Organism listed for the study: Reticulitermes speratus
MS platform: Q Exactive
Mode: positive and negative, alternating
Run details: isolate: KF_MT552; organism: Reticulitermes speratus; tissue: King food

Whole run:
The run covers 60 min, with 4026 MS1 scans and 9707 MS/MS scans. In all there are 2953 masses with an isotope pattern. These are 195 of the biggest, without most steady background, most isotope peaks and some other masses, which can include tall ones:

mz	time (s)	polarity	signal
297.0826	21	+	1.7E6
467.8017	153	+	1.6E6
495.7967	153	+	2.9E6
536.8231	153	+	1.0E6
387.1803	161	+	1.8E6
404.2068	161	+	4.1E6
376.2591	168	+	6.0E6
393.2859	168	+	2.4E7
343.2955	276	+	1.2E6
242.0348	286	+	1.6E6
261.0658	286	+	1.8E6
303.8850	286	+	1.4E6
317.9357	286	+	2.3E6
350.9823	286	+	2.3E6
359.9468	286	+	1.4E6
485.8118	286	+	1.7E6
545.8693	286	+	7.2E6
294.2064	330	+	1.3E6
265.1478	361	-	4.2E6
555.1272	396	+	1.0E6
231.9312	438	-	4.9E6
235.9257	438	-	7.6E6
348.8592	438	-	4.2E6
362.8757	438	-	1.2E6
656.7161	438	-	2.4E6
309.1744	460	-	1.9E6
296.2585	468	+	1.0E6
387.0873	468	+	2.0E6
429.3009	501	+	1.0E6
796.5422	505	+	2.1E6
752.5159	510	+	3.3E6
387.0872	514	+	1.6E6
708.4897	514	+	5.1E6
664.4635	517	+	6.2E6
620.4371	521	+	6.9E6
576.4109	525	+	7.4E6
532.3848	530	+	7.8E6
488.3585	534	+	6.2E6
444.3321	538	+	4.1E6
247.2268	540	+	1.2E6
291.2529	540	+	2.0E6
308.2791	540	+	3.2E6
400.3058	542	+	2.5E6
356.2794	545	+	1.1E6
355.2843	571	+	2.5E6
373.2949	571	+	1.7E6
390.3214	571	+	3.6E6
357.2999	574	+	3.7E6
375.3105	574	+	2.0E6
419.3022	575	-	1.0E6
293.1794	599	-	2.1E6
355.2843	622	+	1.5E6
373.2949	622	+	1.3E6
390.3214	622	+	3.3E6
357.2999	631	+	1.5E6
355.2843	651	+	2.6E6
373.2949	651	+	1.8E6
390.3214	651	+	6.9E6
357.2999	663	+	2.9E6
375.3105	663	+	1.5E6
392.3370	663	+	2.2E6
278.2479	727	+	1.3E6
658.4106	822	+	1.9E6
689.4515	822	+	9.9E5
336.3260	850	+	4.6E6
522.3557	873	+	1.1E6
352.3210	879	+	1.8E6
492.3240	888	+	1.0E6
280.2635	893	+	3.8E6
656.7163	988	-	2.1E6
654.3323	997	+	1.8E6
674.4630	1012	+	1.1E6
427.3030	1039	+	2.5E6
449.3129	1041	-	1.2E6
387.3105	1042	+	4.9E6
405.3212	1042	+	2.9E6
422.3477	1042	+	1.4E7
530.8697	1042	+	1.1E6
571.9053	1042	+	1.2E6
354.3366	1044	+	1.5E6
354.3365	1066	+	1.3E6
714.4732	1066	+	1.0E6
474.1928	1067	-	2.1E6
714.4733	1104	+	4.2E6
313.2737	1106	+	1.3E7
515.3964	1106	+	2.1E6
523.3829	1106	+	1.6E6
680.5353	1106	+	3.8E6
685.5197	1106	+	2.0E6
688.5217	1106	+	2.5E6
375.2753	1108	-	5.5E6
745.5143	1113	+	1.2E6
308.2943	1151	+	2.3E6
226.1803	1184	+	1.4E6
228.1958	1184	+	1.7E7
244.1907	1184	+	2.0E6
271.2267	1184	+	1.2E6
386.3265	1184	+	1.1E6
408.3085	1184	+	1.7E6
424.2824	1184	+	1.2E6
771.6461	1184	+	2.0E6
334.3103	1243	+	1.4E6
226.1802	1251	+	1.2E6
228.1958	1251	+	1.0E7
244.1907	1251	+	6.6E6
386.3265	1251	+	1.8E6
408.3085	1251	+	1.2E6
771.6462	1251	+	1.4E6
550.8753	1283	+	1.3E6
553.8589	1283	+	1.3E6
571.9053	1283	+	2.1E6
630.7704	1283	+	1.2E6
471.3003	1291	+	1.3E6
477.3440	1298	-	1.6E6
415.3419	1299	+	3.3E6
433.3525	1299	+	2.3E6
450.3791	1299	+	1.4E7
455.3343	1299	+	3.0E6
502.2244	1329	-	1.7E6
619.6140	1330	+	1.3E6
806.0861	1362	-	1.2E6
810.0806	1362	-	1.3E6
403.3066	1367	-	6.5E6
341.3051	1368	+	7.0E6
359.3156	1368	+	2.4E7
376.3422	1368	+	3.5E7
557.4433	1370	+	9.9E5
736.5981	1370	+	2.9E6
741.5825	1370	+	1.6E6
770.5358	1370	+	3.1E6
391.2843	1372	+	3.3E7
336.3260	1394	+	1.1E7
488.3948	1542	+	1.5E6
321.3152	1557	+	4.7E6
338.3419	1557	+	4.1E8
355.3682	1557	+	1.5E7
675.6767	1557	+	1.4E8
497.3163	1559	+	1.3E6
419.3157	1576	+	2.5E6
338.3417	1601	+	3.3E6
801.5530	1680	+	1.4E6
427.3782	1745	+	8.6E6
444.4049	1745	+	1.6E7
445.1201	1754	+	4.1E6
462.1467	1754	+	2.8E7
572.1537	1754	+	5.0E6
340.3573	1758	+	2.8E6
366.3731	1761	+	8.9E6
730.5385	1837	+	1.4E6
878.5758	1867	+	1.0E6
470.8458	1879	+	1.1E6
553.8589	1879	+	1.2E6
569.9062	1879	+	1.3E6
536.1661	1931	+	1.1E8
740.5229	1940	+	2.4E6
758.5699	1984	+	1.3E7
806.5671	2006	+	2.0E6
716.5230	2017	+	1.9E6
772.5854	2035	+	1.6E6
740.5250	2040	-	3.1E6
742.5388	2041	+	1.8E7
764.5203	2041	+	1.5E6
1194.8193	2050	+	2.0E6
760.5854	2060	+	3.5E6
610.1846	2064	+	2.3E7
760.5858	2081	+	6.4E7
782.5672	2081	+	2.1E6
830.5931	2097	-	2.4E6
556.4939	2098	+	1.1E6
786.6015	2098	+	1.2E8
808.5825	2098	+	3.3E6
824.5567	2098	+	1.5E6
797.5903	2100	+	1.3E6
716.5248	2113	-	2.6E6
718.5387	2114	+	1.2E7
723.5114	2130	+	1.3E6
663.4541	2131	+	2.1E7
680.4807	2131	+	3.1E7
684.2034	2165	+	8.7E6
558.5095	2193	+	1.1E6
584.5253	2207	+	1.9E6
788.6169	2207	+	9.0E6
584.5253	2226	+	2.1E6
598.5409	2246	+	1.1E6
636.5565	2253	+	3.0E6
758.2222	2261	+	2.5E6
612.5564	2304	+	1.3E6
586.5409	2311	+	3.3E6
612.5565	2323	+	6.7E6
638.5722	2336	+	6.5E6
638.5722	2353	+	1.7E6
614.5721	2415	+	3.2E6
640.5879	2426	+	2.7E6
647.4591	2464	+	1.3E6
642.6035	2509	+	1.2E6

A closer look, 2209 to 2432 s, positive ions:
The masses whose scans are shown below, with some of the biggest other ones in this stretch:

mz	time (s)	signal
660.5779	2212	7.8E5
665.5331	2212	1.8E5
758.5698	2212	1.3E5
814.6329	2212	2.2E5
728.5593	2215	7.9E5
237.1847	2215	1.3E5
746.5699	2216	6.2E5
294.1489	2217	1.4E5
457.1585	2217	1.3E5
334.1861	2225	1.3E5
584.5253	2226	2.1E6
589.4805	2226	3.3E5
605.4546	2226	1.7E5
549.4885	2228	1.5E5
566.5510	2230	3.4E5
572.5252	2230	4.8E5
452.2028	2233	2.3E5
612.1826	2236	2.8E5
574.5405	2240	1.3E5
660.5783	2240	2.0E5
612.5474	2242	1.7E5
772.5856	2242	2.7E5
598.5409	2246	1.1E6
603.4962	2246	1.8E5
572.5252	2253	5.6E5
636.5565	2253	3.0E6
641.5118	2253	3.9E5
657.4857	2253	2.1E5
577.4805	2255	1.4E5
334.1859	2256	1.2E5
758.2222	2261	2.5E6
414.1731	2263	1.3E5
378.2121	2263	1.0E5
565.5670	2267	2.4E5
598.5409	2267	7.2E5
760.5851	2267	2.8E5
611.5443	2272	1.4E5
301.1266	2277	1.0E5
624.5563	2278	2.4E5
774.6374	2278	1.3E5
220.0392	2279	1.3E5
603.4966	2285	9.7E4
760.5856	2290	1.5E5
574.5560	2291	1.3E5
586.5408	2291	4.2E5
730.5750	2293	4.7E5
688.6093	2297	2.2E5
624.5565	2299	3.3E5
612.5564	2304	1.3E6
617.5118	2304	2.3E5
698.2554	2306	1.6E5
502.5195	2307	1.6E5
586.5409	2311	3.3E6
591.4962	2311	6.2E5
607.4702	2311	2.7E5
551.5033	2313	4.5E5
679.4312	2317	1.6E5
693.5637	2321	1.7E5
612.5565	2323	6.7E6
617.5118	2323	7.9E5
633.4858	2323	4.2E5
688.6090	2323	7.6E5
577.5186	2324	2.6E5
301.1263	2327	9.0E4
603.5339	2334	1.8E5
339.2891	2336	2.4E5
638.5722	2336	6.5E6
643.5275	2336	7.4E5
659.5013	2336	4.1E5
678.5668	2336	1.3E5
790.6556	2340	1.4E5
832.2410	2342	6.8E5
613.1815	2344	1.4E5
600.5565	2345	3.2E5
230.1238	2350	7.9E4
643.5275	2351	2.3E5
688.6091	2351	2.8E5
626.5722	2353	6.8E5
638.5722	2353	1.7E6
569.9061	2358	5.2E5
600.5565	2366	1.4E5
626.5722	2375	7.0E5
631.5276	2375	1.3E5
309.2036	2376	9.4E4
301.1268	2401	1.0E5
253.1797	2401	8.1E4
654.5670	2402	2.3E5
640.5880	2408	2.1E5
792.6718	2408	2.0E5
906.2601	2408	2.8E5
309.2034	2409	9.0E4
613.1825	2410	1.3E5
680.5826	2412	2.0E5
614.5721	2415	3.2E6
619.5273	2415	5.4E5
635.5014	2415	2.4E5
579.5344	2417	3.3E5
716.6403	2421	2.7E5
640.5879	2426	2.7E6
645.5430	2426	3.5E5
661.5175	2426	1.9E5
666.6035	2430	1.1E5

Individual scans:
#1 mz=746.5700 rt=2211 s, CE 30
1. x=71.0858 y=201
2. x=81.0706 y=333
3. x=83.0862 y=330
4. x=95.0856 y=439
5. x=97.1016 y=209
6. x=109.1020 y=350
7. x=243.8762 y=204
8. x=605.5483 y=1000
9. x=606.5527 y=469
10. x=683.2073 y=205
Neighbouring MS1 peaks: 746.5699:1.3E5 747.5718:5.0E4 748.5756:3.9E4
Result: The ion is C41H81NO8P+. (p = 1.00). Likely class: Glycerophospholipids.
Peak formulas, by exact mass:
  109.1020 = C8H13+
  97.1016 = C7H13+
  95.0856 = C7H11+
  83.0862 = C6H11+
  81.0706 = C6H9+
  71.0858 = C5H11+

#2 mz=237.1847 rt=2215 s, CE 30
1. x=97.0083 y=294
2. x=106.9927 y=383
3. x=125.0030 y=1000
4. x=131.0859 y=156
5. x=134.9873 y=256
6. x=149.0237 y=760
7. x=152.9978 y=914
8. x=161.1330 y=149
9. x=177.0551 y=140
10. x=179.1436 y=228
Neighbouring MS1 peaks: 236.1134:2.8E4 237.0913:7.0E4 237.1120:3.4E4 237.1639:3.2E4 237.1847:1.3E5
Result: The ion is C15H25O2+. A better scan would help confirm this. Some main peaks are unassigned, so the spectrum may be mixed. The spectrum may be mixed.

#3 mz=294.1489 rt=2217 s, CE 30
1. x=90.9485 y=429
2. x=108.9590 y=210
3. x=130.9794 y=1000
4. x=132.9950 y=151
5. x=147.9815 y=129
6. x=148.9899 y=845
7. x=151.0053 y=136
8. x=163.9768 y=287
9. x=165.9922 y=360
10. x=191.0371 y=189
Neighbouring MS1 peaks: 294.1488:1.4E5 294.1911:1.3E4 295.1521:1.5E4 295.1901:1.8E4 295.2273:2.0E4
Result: Likely iron adduct ion: FeC12H30O4+. (p = 0.83)

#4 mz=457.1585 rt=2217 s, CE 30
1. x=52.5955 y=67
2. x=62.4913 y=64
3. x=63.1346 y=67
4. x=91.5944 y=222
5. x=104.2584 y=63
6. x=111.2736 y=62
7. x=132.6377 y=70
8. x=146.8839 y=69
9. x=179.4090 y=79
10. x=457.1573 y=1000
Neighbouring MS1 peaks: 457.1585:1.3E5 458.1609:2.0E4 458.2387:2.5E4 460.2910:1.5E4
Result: Best ion formula, uncertain: C21H26N2NaO8+. Another ion of the same compound would help confirm this.

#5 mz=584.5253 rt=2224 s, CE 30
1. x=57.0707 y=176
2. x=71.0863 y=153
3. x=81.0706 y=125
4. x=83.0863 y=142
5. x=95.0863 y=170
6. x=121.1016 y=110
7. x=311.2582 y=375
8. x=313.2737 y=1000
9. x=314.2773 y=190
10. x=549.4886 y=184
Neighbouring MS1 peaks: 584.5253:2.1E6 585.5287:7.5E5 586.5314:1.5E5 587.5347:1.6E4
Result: Level 3: DG 16:0_16:1 | C35H66O5 | [M+NH4]+.
Peak formulas, by exact mass:
  549.4886 = C35H65O4+ loss of H2O + NH3
  313.2737 = C19H37O3+
  311.2582 = C19H35O3+
  121.1016 = C9H13+
  95.0863 = C7H11+
  83.0863 = C6H11+
  81.0706 = C6H9+
  71.0863 = C5H11+
  57.0707 = C4H9+

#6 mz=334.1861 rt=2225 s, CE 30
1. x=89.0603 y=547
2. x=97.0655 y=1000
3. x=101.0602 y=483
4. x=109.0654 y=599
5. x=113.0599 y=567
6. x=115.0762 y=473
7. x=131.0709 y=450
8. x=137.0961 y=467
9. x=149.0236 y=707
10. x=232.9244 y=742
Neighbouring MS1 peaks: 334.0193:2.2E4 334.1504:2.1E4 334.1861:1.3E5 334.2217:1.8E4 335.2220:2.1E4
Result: Best ion formula, uncertain: C15H28NO7+. The call may need more than this one scan. (p = 0.82).
Peak formulas, by exact mass:
  149.0236 = C8H5O3+
  137.0961 = C9H13O+
  131.0709 = C6H11O3+
  115.0762 = C6H11O2+
  113.0599 = C6H9O2+
  109.0654 = C7H9O+
  101.0602 = C5H9O2+
  97.0655 = C6H9O+
  89.0603 = C4H9O2+

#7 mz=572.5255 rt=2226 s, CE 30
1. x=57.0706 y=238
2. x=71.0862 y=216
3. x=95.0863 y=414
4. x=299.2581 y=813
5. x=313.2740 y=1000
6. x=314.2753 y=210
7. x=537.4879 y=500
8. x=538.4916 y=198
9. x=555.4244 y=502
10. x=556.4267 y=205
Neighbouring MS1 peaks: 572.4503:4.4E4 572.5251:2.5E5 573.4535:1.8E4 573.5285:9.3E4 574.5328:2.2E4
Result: Lipid: DG 15:0_16:0 (C34H66O5, [M+NH4]+).
Peak formulas, by exact mass:
  537.4879 = C34H65O4+ loss of H2O + NH3
  313.2740 = C19H37O3+
  299.2581 = C18H35O3+
  95.0863 = C7H11+
  71.0862 = C5H11+
  57.0706 = C4H9+

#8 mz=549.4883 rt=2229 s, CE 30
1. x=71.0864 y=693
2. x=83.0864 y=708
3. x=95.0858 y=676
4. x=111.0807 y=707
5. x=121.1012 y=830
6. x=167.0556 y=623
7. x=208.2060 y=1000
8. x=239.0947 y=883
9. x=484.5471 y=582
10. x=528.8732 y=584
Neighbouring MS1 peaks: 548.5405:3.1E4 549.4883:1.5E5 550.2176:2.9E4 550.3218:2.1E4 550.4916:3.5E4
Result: Appears at about the same time as scan 5, and the two masses fit one molecule, C35H66O5, as [M+NH4]+ there and [M+H-H2O]+ here. That would make the ion C35H65O4+.
Peak formulas, by exact mass:
  121.1012 = C9H13+
  111.0807 = C7H11O+
  95.0858 = C7H11+
  83.0864 = C6H11+
  71.0864 = C5H11+

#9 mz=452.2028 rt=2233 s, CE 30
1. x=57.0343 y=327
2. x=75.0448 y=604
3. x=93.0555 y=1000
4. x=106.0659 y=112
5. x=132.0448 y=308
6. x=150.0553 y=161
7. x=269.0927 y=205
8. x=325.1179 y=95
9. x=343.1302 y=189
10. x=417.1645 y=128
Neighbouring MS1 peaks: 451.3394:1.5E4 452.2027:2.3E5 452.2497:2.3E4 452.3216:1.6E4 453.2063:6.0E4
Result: Ion C21H30N3O8+, likely [M+NH4]+ of C21H26N2O8; structure open. (p = 0.88). Likely class: Benzene and substituted derivatives. A better scan would help confirm this.
Candidates for C21H26N2O8 [M+NH4]+, with the chance of each:
  O=C(Nc1ccc(Cc2ccc(NC(=O)OCC(O)CO)cc2)cc1)OCC(O)CO (in silico), p=17%
  O=C(Nc1ccc(Cc2ccc(NC(=O)OC(CO)CO)cc2)cc1)OC(CO)CO, p=5%
  something else, p=78%
Peak formulas, by exact mass:
  343.1302 = C18H19N2O5+
  150.0553 = C8H8NO2+
  132.0448 = C8H6NO+
  106.0659 = C7H8N+
  93.0555 = C3H9O3+
  75.0448 = C3H7O2+
  57.0343 = C3H5O+

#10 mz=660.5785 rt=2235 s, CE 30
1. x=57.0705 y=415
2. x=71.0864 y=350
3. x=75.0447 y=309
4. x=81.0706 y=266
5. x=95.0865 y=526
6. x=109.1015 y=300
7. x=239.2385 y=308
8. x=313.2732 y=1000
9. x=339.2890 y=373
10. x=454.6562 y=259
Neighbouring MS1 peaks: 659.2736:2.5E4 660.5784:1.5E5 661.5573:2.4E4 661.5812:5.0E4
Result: Ion C38H78NO7+, likely [M+NH4]+ of C38H74O7; structure open. (p = 0.93). Likely class: Glycerolipids.
Candidates for C38H74O7 [M+NH4]+, with the chance of each:
  CCCCCCCCCCCCCCCC(=O)OCC(O)COCC(O)COC(=O)CCCCCCCCCCCCCCC (in silico), p=9%
  CC(C)CCCCCCCCCCCCC(=O)OCC(O)COCC(O)COC(=O)CCCCCCCCCCCCC(C)C, p=8%
  CCCCCCCCCCCCCCCC(=O)OCC(CO)OC(CO)COC(=O)CCCCCCCCCCCCCCC, p=3%
  something else, p=80%
Peak formulas, by exact mass:
  239.2385 = C16H31O+
  109.1015 = C8H13+
  95.0865 = C7H11+
  81.0706 = C6H9+
  75.0447 = C3H7O2+
  71.0864 = C5H11+
  57.0705 = C4H9+

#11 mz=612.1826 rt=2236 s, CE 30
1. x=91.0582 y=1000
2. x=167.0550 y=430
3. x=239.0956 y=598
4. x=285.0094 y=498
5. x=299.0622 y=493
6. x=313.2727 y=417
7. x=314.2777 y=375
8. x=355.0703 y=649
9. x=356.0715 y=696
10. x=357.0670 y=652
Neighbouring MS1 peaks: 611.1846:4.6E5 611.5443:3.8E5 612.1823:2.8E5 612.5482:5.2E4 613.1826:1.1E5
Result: Formula: undetermined. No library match. The spectrum may be mixed.

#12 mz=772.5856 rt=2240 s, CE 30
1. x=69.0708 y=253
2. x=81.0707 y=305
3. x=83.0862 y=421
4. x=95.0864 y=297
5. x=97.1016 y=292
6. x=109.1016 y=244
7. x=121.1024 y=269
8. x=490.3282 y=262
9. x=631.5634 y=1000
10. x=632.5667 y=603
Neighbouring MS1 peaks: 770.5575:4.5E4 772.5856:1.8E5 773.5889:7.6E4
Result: The ion is C43H83NO8P+. (p = 1.00). Likely class: Glycerophospholipids.
Peak formulas, by exact mass:
  121.1024 = C9H13+
  109.1016 = C8H13+
  97.1016 = C7H13+
  95.0864 = C7H11+
  83.0862 = C6H11+
  81.0707 = C6H9+
  69.0708 = C5H9+

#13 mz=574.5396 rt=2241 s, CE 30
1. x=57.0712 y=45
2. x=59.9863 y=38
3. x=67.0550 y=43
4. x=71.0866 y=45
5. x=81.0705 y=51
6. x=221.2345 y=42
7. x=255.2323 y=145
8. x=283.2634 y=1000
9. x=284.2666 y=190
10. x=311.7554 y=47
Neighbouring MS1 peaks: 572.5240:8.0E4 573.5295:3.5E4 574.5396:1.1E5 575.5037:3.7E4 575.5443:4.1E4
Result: Ion C34H72NO5+, likely [M+NH4]+ of C34H68O5; structure open. (p = 0.73).
Candidates for C34H68O5 [M+NH4]+, with the chance of each:
  2-[2-(2-tetradecoxyethoxy)ethoxy]ethyl tetradecanoate, CCCCCCCCCCCCCCOCCOCCOCCOC(=O)CCCCCCCCCCCCC, p=22%
  2-[2-(2-dodecoxyethoxy)ethoxy]ethyl hexadecanoate, CCCCCCCCCCCCCCCC(=O)OCCOCCOCCOCCCCCCCCCCCC, p=13%
  CCCCCCCCCCCCCCCCCCCCCCCCCCCC(=O)OCCOCCOCCO (in silico), p=9%
  something else, p=56%
Peak formulas, by exact mass:
  283.2634 = C18H35O2+
  255.2323 = C16H31O2+
  81.0705 = C6H9+
  71.0866 = C5H11+
  67.0550 = C5H7+

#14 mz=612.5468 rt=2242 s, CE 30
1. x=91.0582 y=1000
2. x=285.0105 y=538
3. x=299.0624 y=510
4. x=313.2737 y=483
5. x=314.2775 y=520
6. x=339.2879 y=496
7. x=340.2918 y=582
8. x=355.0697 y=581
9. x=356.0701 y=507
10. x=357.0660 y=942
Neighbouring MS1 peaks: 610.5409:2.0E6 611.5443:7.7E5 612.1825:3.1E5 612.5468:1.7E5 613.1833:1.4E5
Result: Formula: undetermined. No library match. The spectrum may be mixed.

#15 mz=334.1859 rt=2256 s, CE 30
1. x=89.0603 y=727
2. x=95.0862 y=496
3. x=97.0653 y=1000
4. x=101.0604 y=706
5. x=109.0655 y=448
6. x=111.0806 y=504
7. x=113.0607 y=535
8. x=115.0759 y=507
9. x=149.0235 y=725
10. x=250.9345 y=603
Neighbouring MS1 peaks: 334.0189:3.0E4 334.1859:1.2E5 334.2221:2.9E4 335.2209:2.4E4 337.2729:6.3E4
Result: Best ion formula, uncertain: C15H28NO7+. The call may need more than this one scan. (p = 0.82).
Peak formulas, by exact mass:
  149.0235 = C8H5O3+
  115.0759 = C6H11O2+
  113.0607 = C6H9O2+
  111.0806 = C7H11O+
  109.0655 = C7H9O+
  101.0604 = C5H9O2+
  97.0653 = C6H9O+
  95.0862 = C7H11+
  89.0603 = C4H9O2+

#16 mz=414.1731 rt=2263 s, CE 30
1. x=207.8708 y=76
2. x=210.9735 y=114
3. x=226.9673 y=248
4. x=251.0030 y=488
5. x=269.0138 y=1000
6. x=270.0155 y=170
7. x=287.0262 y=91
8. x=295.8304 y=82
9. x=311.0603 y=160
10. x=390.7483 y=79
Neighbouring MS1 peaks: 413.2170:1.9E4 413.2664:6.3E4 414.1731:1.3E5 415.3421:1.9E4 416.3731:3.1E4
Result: Formula: undetermined. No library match.

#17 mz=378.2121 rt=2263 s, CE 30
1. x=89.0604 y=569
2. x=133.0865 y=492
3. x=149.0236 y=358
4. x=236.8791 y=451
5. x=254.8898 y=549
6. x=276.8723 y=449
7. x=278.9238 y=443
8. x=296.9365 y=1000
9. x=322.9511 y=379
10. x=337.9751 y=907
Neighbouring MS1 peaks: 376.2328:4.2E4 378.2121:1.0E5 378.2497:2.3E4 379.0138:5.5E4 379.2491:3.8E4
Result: Formula: undetermined. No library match.

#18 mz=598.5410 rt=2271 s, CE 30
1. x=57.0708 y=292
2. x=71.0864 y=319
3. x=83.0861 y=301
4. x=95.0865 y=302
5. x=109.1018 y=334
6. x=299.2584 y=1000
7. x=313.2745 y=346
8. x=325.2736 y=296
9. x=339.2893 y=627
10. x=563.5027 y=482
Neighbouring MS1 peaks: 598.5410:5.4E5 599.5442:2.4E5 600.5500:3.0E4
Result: DG 33:1, C36H68O5, [M+NH4]+; diacylglycerol by its class-specific fragments.
Peak formulas, by exact mass:
  339.2893 = C21H39O3+
  313.2745 = C19H37O3+
  299.2584 = C18H35O3+
  109.1018 = C8H13+
  95.0865 = C7H11+
  83.0861 = C6H11+
  71.0864 = C5H11+
  57.0708 = C4H9+

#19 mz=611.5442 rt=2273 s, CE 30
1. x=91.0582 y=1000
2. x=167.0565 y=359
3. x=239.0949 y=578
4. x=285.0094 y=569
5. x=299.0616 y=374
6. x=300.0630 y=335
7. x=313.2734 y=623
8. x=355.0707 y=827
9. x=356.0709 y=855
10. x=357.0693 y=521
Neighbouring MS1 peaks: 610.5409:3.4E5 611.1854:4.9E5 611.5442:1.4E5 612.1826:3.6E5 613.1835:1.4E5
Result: Formula: undetermined. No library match. The spectrum may be mixed.

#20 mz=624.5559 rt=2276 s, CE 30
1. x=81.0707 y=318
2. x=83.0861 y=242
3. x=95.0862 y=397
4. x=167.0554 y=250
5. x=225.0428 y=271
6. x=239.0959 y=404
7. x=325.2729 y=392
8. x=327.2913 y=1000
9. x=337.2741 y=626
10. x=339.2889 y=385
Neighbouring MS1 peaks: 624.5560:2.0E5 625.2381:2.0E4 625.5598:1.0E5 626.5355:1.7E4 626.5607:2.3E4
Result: Ion C38H74NO5+, likely [M+NH4]+ of C38H70O5; structure open. (p = 0.84). Likely class: Glycerolipids.
Peak formulas, by exact mass:
  337.2741 = C21H37O3+
  327.2913 = C20H39O3+
  95.0862 = C7H11+
  83.0861 = C6H11+
  81.0707 = C6H9+

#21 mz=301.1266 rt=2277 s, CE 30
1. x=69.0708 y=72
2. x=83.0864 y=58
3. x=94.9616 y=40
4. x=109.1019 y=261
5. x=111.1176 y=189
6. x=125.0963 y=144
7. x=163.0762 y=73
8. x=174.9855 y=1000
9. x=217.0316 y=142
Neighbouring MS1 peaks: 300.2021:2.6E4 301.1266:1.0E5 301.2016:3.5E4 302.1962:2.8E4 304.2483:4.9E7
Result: Ranked ion formulas (unconfirmed): C18H21O2S+ 0.16; C12H22NaO7+ 0.10. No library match.

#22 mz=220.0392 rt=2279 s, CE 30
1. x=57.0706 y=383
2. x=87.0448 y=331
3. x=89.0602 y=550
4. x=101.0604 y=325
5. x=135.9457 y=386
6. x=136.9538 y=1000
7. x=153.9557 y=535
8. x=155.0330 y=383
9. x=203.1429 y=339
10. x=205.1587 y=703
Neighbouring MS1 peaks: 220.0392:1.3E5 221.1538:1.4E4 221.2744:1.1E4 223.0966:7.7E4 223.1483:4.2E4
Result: Formula: undetermined. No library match.

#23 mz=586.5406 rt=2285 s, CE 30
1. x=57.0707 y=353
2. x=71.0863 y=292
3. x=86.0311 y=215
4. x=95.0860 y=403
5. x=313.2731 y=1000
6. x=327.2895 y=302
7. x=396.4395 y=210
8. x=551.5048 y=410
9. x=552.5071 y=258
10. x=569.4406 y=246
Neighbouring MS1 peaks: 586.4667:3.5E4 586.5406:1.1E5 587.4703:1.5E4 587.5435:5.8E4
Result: DG 16:0_16:0, C35H68O5, [M+NH4]+; diacylglycerol by its class-specific fragments. The spectrum gives chain length, not branching or attachment site.
Peak formulas, by exact mass:
  551.5048 = C35H67O4+ loss of H2O + NH3
  327.2895 = C20H39O3+
  95.0860 = C7H11+
  71.0863 = C5H11+
  57.0707 = C4H9+

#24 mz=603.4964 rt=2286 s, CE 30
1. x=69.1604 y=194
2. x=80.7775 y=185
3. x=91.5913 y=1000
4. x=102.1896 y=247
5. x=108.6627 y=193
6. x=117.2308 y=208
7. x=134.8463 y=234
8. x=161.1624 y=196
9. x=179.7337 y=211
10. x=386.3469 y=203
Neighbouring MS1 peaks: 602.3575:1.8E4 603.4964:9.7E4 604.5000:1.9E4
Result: The ion is C36H68NaO5+. Another ion of the same compound would help confirm this. Some main peaks are unassigned, so the spectrum may be mixed.

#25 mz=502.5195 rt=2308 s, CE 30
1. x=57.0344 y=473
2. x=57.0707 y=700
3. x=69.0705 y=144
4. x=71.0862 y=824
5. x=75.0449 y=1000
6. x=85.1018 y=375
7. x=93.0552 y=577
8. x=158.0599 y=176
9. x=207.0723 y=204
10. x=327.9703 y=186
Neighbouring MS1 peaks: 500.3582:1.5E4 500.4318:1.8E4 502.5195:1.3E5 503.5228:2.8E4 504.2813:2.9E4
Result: A weak lead: MG O-28:0, C31H64O3, [M+NH4]+. (p = 0.69).
Peak formulas, by exact mass:
  93.0552 = C3H9O3+
  85.1018 = C6H13+
  75.0449 = C3H7O2+
  71.0862 = C5H11+
  69.0705 = C5H9+
  57.0707 = C4H9+
  57.0344 = C3H5O+

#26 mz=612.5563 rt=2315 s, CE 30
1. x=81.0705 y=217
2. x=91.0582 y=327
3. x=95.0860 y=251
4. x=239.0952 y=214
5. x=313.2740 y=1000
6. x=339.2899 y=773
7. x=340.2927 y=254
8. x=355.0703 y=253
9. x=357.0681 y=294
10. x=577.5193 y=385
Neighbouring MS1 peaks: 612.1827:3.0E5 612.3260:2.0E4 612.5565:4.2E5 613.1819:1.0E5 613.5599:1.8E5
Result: The ion is C37H74NO5+. (p = 0.91). Likely class: Glycerolipids.
Peak formulas, by exact mass:
  577.5193 = C37H69O4+ loss of H2O + NH3
  339.2899 = C21H39O3+
  313.2740 = C19H37O3+
  95.0860 = C7H11+
  81.0705 = C6H9+

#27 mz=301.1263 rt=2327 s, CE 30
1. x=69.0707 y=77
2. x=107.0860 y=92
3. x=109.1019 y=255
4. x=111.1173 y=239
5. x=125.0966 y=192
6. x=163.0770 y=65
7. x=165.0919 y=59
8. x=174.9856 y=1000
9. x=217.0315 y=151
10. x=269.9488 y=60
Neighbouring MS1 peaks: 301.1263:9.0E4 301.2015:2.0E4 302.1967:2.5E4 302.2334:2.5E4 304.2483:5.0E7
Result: Ranked ion formulas (unconfirmed): C18H21O2S+ 0.14; C12H22NaO7+ 0.08. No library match.

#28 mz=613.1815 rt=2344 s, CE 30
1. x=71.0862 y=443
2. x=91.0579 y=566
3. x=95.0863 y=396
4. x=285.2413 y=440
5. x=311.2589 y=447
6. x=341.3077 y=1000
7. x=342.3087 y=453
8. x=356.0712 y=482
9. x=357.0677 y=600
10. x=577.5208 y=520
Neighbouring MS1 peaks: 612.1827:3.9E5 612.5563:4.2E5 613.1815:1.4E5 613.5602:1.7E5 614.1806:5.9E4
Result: Formula: undetermined. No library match. The spectrum may be mixed.

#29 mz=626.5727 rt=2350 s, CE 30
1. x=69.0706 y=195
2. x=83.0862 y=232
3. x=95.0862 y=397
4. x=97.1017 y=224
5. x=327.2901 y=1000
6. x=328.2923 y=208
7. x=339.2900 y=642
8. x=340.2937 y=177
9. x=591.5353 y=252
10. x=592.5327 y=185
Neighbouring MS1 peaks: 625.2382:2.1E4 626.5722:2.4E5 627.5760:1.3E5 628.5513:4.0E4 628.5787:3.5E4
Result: Fragments are those of a diacylglycerol. Mass fits DG 17:0_18:1, C38H72O5, as [M+NH4]+.
Peak formulas, by exact mass:
  592.5327 = C37H70NO4+
  591.5353 = C38H71O4+ loss of H2O + NH3
  339.2900 = C21H39O3+
  327.2901 = C20H39O3+
  97.1017 = C7H13+
  95.0862 = C7H11+
  83.0862 = C6H11+
  69.0706 = C5H9+

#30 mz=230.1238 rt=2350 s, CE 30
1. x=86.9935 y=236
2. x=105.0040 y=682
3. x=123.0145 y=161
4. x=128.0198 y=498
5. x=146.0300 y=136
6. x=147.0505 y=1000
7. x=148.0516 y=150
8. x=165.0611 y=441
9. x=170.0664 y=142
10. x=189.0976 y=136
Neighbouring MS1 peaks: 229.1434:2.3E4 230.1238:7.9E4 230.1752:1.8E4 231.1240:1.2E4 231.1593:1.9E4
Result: Formula: undetermined. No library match.

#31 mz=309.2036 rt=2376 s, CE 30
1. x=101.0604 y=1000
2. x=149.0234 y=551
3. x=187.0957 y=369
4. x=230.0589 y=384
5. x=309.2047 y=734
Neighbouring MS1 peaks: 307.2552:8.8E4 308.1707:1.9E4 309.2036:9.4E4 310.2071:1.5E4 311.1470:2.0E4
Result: The ion is C16H30NaO4+. Another ion of the same compound would help confirm this.

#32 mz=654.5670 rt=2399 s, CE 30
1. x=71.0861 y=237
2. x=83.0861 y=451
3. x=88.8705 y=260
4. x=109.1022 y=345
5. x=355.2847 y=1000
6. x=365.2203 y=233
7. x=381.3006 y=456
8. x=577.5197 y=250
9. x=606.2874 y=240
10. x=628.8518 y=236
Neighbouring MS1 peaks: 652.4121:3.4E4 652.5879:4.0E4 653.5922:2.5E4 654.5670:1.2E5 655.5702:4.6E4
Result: Best ion formula, uncertain: C39H76NO6+.
Peak formulas, by exact mass:
  577.5197 = C37H69O4+ loss of C2H7NO2
  381.3006 = C23H41O4+
  355.2847 = C21H39O4+
  109.1022 = C8H13+
  83.0861 = C6H11+
  71.0861 = C5H11+

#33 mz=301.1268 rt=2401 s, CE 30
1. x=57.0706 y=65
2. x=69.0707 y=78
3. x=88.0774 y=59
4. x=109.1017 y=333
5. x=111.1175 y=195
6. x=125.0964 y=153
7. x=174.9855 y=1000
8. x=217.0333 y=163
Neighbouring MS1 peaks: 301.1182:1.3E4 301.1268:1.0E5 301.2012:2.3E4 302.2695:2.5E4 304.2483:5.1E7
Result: Formula: undetermined. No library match.

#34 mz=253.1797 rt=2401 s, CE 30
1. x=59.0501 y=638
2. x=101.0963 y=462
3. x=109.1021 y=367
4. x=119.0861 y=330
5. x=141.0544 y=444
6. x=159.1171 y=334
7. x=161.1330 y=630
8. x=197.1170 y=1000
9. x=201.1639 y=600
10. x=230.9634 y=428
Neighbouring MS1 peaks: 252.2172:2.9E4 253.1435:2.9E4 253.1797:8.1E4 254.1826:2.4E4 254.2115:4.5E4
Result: Ion C15H25O3+, likely [M+H]+ of C15H24O3; structure open. (p = 0.89).
Peak formulas, by exact mass:
  197.1170 = C11H17O3+ loss of C4H8
  161.1330 = C12H17+ loss of C3H8O3
  159.1171 = C12H15+
  141.0544 = C7H9O3+
  119.0861 = C9H11+
  109.1021 = C8H13+
  101.0963 = C6H13O+
  59.0501 = C3H7O+

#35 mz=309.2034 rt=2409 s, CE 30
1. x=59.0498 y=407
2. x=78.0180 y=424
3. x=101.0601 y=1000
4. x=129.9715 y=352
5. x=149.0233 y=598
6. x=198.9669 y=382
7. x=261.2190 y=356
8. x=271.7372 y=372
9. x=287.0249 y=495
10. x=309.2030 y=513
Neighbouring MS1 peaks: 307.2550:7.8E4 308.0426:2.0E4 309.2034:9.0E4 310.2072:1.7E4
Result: The ion is C16H30NaO4+. Another ion of the same compound would help confirm this.

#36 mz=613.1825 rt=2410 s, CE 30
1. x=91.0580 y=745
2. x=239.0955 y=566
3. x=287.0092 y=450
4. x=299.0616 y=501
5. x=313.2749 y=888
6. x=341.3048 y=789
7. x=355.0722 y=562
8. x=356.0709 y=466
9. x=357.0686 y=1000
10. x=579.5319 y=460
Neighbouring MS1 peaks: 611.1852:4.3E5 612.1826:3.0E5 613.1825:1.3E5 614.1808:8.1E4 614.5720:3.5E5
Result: Formula: undetermined. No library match.

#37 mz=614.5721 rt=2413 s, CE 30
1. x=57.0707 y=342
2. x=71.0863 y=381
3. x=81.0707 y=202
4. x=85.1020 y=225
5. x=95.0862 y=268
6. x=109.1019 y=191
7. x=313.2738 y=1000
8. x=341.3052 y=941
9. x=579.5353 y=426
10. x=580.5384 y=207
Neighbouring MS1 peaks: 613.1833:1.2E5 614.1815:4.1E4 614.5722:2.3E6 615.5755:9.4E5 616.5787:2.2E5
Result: Level 3: DG 16:0_18:0 | C37H72O5 | [M+NH4]+.
Peak formulas, by exact mass:
  579.5353 = C37H71O4+ loss of H2O + NH3
  341.3052 = C21H41O3+
  313.2738 = C19H37O3+
  109.1019 = C8H13+
  95.0862 = C7H11+
  85.1020 = C6H13+
  81.0707 = C6H9+
  71.0863 = C5H11+
  57.0707 = C4H9+

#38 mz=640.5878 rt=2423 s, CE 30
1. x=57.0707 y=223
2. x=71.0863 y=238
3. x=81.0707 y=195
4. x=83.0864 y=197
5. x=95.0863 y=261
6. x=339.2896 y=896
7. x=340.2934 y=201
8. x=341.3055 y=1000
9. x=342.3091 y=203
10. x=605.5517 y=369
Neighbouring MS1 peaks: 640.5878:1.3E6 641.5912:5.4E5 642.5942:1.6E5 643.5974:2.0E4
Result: The fragments point to diacylglycerol: DG 18:0_18:1, C39H74O5, [M+NH4]+.
Peak formulas, by exact mass:
  605.5517 = C39H73O4+ loss of H2O + NH3
  341.3055 = C21H41O3+
  339.2896 = C21H39O3+
  95.0863 = C7H11+
  83.0864 = C6H11+
  81.0707 = C6H9+
  71.0863 = C5H11+
  57.0707 = C4H9+

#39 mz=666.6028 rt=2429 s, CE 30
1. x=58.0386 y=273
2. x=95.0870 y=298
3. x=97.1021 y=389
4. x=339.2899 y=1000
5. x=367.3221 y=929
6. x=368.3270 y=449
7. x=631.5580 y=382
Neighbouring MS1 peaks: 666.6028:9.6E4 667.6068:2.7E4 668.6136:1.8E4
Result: Ion C41H80NO5+, likely [M+NH4]+ of C41H76O5; structure open. (p = 0.95). Likely class: Glycerolipids.
Peak formulas, by exact mass:
  367.3221 = C23H43O3+
  339.2899 = C21H39O3+
  97.1021 = C7H13+

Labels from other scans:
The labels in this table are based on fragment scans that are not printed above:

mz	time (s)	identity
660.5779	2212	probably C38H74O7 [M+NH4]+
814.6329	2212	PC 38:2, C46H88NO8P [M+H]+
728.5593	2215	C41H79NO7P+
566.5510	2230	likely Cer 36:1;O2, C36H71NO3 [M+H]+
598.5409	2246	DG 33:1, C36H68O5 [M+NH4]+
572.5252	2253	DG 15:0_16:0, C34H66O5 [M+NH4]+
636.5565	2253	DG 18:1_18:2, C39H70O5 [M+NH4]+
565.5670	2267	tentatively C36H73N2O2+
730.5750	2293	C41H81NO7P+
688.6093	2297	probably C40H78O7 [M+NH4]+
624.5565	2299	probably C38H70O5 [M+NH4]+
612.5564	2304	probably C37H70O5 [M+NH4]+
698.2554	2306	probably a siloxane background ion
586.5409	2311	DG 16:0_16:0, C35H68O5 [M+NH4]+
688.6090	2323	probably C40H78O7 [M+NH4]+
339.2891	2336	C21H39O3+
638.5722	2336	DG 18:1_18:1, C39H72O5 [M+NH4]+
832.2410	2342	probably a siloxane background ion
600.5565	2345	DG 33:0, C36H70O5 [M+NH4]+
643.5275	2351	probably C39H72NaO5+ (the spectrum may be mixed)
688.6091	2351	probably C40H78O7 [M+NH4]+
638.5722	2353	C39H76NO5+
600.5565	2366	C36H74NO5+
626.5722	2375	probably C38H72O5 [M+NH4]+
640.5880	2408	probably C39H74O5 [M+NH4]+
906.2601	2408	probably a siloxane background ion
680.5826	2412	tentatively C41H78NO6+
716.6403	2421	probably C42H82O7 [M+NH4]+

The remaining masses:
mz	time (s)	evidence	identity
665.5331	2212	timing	probably [M+Na]+ of the molecule that gives 660.5779 (C38H74O7)
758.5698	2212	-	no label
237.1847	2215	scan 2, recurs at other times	probably C15H25O2+ (the spectrum may be mixed) (perhaps background, or a peak's tail)
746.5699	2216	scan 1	C41H81NO8P+
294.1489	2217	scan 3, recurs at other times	probably an iron adduct ion (perhaps background, or a peak's tail)
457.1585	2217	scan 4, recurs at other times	tentatively C21H26N2NaO8+ (perhaps background, or a peak's tail)
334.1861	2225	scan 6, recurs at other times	tentatively C15H28NO7+ (perhaps background, or a peak's tail)
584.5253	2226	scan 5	DG 16:0_16:1, C35H66O5 [M+NH4]+
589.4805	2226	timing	probably [M+Na]+ of the molecule that gives 584.5253 (DG 16:0_16:1)
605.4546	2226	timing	probably [M+K]+ of the molecule that gives 584.5253 (DG 16:0_16:1)
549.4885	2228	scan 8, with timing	probably [M+H-H2O]+ of the molecule that gives 584.5253 (DG 16:0_16:1)
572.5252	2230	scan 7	DG 15:0_16:0, C34H66O5 [M+NH4]+
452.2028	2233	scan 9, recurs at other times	probably C21H26N2O8 [M+NH4]+ (perhaps background, or a peak's tail)
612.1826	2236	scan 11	no label
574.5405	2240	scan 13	probably C34H68O5 [M+NH4]+
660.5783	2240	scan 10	probably C38H74O7 [M+NH4]+
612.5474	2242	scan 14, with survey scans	probably an isotope peak of 610.5408
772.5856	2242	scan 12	C43H83NO8P+
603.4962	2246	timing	probably [M+Na]+ of the molecule that gives 598.5409 (DG 33:1)
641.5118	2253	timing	probably [M+Na]+ of the molecule that gives 636.5565 (DG 18:1_18:2)
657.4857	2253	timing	probably [M+K]+ of the molecule that gives 636.5565 (DG 18:1_18:2)
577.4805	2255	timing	probably [M+Na]+ of the molecule that gives 572.5252 (DG 15:0_16:0)
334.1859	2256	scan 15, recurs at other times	tentatively C15H28NO7+ (perhaps background, or a peak's tail)
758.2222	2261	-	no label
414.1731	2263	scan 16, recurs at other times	no label (perhaps background, or a peak's tail)
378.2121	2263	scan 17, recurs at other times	no label (perhaps background, or a peak's tail)
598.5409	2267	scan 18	DG 33:1, C36H68O5 [M+NH4]+
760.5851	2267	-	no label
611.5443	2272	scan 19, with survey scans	probably an isotope peak of 610.5409
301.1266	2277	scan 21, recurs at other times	no label (perhaps background, or a peak's tail)
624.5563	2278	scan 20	probably C38H70O5 [M+NH4]+
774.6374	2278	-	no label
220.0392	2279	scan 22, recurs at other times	no label (perhaps background, or a peak's tail)
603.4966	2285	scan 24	probably C36H68NaO5+ (the spectrum may be mixed)
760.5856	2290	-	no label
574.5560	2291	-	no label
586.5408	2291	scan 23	DG 16:0_16:0, C35H68O5 [M+NH4]+
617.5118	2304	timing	probably [M+Na]+ of the molecule that gives 612.5564 (C37H70O5)
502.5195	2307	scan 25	tentatively MG O-28:0, C31H64O3 [M+NH4]+
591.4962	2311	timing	probably [M+Na]+ of the molecule that gives 586.5409 (DG 16:0_16:0)
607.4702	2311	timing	probably [M+K]+ of the molecule that gives 586.5409 (DG 16:0_16:0)
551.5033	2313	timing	probably [M+H-H2O]+ of the molecule that gives 586.5409 (DG 16:0_16:0)
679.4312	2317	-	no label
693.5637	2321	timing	probably [M+Na]+ of the molecule that gives 688.6090 (C40H78O7)
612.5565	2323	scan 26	C37H74NO5+, which with 617.5118, 633.4858 and 577.5186 fits [M+NH4]+ of C37H70O5
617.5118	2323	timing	probably [M+Na]+ of the molecule that gives 612.5565 (C37H70O5)
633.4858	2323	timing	probably [M+K]+ of the molecule that gives 612.5565 (C37H70O5)
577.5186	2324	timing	probably [M+H-H2O]+ of the molecule that gives 612.5565 (C37H70O5)
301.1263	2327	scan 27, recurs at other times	no label (perhaps background, or a peak's tail)
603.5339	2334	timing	probably [M+H-H2O]+ of the molecule that gives 638.5722 (DG 18:1_18:1)
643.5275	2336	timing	probably [M+Na]+ of the molecule that gives 638.5722 (DG 18:1_18:1)
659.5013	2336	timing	probably [M+K]+ of the molecule that gives 638.5722 (DG 18:1_18:1)
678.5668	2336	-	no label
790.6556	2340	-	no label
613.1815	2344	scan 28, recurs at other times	no label (perhaps background, or a peak's tail)
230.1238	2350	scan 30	no label
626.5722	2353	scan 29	DG 17:0_18:1, C38H72O5 [M+NH4]+
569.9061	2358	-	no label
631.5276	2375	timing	probably [M+Na]+ of the molecule that gives 626.5722 (C38H72O5)
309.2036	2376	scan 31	probably C16H30NaO4+
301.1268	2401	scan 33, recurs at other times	no label (perhaps background, or a peak's tail)
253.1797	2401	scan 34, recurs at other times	probably C15H24O3 [M+H]+ (perhaps background, or a peak's tail)
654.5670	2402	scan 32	tentatively C39H76NO6+
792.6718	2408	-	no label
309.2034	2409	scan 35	probably C16H30NaO4+
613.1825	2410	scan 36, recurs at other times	no label (perhaps background, or a peak's tail)
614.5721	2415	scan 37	DG 16:0_18:0, C37H72O5 [M+NH4]+
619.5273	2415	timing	probably [M+Na]+ of the molecule that gives 614.5721 (DG 16:0_18:0)
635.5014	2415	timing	probably [M+K]+ of the molecule that gives 614.5721 (DG 16:0_18:0)
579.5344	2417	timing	probably [M+H-H2O]+ of the molecule that gives 614.5721 (DG 16:0_18:0)
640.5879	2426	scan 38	DG 18:0_18:1, C39H74O5 [M+NH4]+
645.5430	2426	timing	probably [M+Na]+ of the molecule that gives 640.5879 (DG 18:0_18:1)
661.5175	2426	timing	probably [M+K]+ of the molecule that gives 640.5879 (DG 18:0_18:1)
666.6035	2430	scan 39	probably C41H76O5 [M+NH4]+

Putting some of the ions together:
- At 2212 s, 2 masses probably come from one molecule, C38H74O7: 660.5779 [M+NH4]+ and 665.5331 [M+Na]+.
- At 2226 s, 4 masses probably come from one molecule, DG 16:0_16:1 (C35H66O5): 584.5253 [M+NH4]+, 589.4805 [M+Na]+, 605.4546 [M+K]+ and 549.4885 [M+H-H2O]+.
- At 2246 s, 2 masses probably come from one molecule, DG 33:1 (C36H68O5): 598.5409 [M+NH4]+ and 603.4962 [M+Na]+.
- At 2253 s, 3 masses probably come from one molecule, DG 18:1_18:2 (C39H70O5): 636.5565 [M+NH4]+, 641.5118 [M+Na]+ and 657.4857 [M+K]+.
- At 2253 s, 2 masses probably come from one molecule, DG 15:0_16:0 (C34H66O5): 572.5252 [M+NH4]+ and 577.4805 [M+Na]+.
- At 2304 s, 2 masses probably come from one molecule, C37H70O5: 612.5564 [M+NH4]+ and 617.5118 [M+Na]+.
- At 2311 s, 4 masses probably come from one molecule, DG 16:0_16:0 (C35H68O5): 586.5409 [M+NH4]+, 591.4962 [M+Na]+, 607.4702 [M+K]+ and 551.5033 [M+H-H2O]+.
- At 2323 s, 2 masses probably come from one molecule, C40H78O7: 688.6090 [M+NH4]+ and 693.5637 [M+Na]+.
- At 2323 s, 4 masses probably come from one molecule, C37H70O5: 612.5565 [M+NH4]+, 617.5118 [M+Na]+, 633.4858 [M+K]+ and 577.5186 [M+H-H2O]+.
- At 2336 s, 4 masses probably come from one molecule, DG 18:1_18:1 (C39H72O5): 638.5722 [M+NH4]+, 643.5275 [M+Na]+, 659.5013 [M+K]+ and 603.5339 [M+H-H2O]+.
- At 2375 s, 2 masses probably come from one molecule, C38H72O5: 626.5722 [M+NH4]+ and 631.5276 [M+Na]+.
- At 2415 s, 4 masses probably come from one molecule, DG 16:0_18:0 (C37H72O5): 614.5721 [M+NH4]+, 619.5273 [M+Na]+, 635.5014 [M+K]+ and 579.5344 [M+H-H2O]+.
- At 2426 s, 3 masses probably come from one molecule, DG 18:0_18:1 (C39H74O5): 640.5879 [M+NH4]+, 645.5430 [M+Na]+ and 661.5175 [M+K]+.